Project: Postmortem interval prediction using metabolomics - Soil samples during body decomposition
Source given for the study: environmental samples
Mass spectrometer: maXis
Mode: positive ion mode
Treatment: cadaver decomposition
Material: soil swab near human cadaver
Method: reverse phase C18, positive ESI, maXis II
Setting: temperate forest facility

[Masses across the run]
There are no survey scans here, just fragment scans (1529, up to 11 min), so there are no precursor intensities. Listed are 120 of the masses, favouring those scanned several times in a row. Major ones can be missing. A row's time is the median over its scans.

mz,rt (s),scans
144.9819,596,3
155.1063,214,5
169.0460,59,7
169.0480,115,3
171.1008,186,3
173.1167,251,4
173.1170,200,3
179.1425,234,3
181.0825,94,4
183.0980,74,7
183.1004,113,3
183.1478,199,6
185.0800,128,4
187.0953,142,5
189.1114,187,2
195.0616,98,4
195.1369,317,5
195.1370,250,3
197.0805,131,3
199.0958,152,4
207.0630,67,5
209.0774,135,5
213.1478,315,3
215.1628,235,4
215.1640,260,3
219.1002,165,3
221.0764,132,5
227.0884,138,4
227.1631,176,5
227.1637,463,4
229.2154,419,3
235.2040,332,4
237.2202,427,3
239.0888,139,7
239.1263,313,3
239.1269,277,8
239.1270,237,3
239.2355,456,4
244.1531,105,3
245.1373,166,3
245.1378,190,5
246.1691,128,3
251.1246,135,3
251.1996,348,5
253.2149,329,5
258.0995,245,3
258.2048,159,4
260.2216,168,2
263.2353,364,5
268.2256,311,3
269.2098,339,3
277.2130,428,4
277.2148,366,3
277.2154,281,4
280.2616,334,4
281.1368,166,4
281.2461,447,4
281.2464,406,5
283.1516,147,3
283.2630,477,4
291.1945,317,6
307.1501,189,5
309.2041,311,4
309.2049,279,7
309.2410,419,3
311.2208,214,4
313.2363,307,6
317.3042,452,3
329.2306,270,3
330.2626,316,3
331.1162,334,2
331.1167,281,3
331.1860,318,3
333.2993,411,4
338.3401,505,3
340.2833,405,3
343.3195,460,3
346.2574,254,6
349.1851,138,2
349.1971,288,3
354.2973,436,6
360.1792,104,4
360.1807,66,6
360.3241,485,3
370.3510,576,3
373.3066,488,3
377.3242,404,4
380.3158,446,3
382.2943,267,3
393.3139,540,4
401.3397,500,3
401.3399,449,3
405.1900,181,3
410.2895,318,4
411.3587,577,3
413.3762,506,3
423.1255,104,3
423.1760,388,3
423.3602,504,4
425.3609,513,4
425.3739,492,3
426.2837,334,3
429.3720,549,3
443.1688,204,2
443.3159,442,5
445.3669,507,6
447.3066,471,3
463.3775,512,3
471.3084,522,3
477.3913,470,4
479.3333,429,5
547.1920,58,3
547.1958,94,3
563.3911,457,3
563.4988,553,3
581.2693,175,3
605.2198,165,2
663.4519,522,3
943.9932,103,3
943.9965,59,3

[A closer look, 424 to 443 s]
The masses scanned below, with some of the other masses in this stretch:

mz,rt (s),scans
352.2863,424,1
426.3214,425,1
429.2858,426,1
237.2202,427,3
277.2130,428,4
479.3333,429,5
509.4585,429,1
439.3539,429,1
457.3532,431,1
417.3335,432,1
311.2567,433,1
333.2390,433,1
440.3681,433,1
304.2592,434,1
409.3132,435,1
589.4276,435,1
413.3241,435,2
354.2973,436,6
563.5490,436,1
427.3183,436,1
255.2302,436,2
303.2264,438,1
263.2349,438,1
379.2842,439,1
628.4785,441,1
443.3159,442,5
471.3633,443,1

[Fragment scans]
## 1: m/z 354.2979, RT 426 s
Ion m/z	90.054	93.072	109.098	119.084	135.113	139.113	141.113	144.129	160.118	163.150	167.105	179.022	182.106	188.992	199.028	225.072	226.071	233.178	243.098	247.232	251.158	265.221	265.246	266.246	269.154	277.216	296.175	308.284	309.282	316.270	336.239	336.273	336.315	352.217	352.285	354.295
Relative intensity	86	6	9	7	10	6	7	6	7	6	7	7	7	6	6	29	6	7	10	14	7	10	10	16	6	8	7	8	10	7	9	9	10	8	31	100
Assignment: Small ions: 163.150 C12H19+, 139.113 C9H15O+, 90.054 C3H8NO2+.

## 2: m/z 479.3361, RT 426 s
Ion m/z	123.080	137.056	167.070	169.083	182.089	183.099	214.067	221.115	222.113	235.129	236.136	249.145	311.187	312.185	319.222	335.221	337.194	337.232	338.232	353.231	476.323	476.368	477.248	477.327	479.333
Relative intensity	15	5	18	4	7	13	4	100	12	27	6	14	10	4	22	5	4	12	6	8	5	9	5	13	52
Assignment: C26H48NaO6+; most likely C26H48O6 as [M+Na]+. No structure assigned. A better scan would help confirm this.
Peaks:
- 123.080: C8H11O+
- 137.056: C6H10NaO2+
- 167.070: C9H11O3+
- 169.083: C7H14NaO3+
- 183.099: C8H16NaO3+
- 235.129: C12H20NaO3+
- 249.145: C13H22NaO3+
- 311.187: C17H27O5+
- 319.222: C18H32NaO3+
- 335.221: C18H32NaO4+
- 337.232: C18H34NaO4+
- 479.333: C26H48NaO6+ precursor

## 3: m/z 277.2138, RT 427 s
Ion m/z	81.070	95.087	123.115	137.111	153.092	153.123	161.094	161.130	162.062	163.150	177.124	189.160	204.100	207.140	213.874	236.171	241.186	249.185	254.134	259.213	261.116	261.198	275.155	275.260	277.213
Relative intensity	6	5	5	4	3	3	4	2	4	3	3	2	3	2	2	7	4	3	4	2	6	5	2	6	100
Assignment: Ion formula probably C18H29O2+. A better scan would help confirm this.

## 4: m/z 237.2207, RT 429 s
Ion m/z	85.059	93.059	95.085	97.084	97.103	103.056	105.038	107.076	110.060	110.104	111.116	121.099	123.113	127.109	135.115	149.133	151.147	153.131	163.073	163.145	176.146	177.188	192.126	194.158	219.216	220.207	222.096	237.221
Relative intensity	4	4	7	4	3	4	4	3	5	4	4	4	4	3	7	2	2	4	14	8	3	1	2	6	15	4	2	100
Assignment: Ion formula probably C16H29O+.

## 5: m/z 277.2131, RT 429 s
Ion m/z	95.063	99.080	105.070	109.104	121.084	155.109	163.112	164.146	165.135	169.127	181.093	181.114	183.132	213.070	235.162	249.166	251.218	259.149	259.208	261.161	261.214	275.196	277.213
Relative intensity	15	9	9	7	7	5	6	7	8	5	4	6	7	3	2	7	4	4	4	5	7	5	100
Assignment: Ion formula probably C18H29O2+. A better scan would help confirm this.

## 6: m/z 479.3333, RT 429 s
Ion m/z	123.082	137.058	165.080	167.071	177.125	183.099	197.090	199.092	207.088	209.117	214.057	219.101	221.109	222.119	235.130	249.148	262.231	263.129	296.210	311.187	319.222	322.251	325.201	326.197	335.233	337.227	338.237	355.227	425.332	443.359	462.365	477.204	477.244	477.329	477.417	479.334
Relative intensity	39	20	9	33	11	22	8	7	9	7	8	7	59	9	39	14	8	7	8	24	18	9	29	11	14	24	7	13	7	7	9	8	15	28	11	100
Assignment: C26H48NaO6+; most likely C26H48O6 as [M+Na]+. No structure assigned. A better scan would help confirm this.
Peaks:
- 123.082: C8H11O+
- 167.071: C9H11O3+
- 177.125: C10H18NaO+
- 199.092: C8H16NaO4+
- 207.088: C8H15O6+
- 235.130: C12H20NaO3+
- 311.187: C17H27O5+
- 319.222: C18H32NaO3+
- 479.334: C26H48NaO6+ precursor

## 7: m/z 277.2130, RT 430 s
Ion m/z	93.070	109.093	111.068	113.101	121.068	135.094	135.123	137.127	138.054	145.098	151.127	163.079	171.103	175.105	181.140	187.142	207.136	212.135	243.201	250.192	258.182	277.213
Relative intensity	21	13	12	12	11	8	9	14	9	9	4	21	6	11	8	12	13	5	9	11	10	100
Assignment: Ion formula probably C18H29O2+. A better scan would help confirm this.

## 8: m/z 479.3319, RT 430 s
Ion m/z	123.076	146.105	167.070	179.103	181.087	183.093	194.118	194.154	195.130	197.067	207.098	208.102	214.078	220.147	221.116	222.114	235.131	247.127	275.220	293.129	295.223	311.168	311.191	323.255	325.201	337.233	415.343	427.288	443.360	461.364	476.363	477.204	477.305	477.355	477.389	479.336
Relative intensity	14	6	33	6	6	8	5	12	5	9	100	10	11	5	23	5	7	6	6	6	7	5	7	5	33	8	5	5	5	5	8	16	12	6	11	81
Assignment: C26H48NaO6+; most likely C26H48O6 as [M+Na]+. No structure assigned. A better scan would help confirm this.
Peaks:
- 167.070: C9H11O3+
- 179.103: C9H16NaO2+
- 181.087: C10H13O3+
- 207.098: C10H16NaO3+
- 247.127: C13H20NaO3+
- 275.220: C15H31O4+
- 295.223: C16H32NaO3+
- 415.343: C24H47O5+ loss of C2HNaO
- 479.336: C26H48NaO6+ precursor

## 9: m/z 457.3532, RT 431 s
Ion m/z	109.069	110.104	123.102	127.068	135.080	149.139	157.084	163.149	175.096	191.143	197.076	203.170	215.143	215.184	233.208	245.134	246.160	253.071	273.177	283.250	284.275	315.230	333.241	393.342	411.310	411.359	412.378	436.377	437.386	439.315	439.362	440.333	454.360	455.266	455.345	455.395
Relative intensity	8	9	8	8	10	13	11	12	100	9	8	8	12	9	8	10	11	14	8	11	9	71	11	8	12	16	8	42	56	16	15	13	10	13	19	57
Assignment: Appears at about the same time as scan 2, and the two masses fit one molecule, C26H48O6, as [M+Na]+ there and [M+H]+ here. Without that clue: Losses from the precursor: C2H6O to 411.310. Small ions: 163.149 C12H19+, 149.139 C5H17N4O+.

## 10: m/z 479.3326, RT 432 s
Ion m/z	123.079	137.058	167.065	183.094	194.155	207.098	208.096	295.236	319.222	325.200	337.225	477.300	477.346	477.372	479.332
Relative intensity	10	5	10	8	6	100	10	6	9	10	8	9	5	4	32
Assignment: C26H48NaO6+; most likely C26H48O6 as [M+Na]+. No structure assigned.
Peaks:
- 207.098: C10H16NaO3+
- 319.222: C18H32NaO3+
- 479.332: C26H48NaO6+ precursor

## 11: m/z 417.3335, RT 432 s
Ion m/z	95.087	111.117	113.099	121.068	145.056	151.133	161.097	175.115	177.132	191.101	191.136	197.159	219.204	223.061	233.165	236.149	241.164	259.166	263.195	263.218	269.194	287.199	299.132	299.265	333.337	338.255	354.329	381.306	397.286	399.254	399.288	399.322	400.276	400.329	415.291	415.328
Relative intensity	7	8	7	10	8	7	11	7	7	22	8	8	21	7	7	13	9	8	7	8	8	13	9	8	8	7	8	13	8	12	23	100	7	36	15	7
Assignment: Ion formula probably C27H45O3+.
Peaks:
- 111.117: C8H15+
- 161.097: C11H13O+
- 287.199: C19H27O2+
- 399.322: C27H43O2+ loss of H2O

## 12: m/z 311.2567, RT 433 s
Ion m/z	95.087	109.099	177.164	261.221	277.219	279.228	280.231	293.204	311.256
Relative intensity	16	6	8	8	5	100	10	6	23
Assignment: Ion formula probably C19H35O3+. Much of the strong signal is not assigned to this ion.

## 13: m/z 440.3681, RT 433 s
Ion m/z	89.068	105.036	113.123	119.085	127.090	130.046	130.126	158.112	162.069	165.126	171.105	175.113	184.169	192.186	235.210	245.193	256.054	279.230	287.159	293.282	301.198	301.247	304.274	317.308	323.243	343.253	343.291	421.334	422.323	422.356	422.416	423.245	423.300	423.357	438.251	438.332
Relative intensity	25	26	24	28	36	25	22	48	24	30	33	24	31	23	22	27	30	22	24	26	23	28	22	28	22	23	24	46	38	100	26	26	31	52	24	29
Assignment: Losses from the precursor: H2O to 422.356.

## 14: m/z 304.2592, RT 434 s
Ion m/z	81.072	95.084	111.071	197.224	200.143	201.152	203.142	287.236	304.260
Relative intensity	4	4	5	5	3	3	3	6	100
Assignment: Tentatively the lipid FA 18:1 amide (C18H35NO, [M+Na]+). Another ion of the same compound would help confirm this.
Peaks:
- 81.072: C6H9+
- 197.224: C14H29+
- 203.142: C12H20NaO+
- 287.236: C18H32NaO+ loss of NH3
- 304.260: C18H35NNaO+ precursor

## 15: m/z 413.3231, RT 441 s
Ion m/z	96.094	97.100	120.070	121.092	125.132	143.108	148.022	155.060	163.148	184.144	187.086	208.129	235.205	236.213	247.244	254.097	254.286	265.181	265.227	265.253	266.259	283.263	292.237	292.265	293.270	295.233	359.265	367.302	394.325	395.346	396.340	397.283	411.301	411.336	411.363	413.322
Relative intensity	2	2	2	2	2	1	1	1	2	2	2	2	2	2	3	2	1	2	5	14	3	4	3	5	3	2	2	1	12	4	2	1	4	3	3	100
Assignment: Small ions: 125.132 C9H17+, 97.100 C7H13+.

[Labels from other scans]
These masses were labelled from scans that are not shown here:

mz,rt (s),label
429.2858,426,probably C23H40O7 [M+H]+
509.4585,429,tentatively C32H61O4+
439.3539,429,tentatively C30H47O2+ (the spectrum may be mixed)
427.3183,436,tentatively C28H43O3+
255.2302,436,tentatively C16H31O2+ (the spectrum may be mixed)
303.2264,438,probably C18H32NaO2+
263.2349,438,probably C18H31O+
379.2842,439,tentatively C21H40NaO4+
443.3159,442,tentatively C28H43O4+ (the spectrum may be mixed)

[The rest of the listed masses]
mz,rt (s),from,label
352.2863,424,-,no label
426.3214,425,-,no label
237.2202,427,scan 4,tentatively C16H29O+
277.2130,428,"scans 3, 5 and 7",tentatively C18H29O2+
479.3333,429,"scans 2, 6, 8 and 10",probably C26H48O6 [M+Na]+
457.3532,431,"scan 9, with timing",probably [M+H]+ of the molecule that gives 479.3333 (C26H48O6)
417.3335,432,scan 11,tentatively C27H45O3+
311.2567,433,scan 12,tentatively C19H35O3+ (the spectrum may be mixed)
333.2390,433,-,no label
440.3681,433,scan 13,no label
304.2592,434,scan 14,"tentatively FA 18:1 amide, C18H35NO [M+Na]+, usually a lab contaminant"
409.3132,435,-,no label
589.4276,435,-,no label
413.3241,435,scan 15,no label
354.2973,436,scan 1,no label
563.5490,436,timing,"probably [2M+H]+ of the molecule that gives 304.2592 (tentatively FA 18:1 amide), usually a lab contaminant"
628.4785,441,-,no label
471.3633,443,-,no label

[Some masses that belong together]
- At 429 s, 2 masses probably come from one molecule, C26H48O6: 479.3333 [M+Na]+ and 457.3532 [M+H]+.
- At 434 s, 2 masses probably come from one molecule, tentatively FA 18:1 amide (C18H35NO), usually a lab contaminant: 304.2592 [M+Na]+ and 563.5490 [2M+H]+.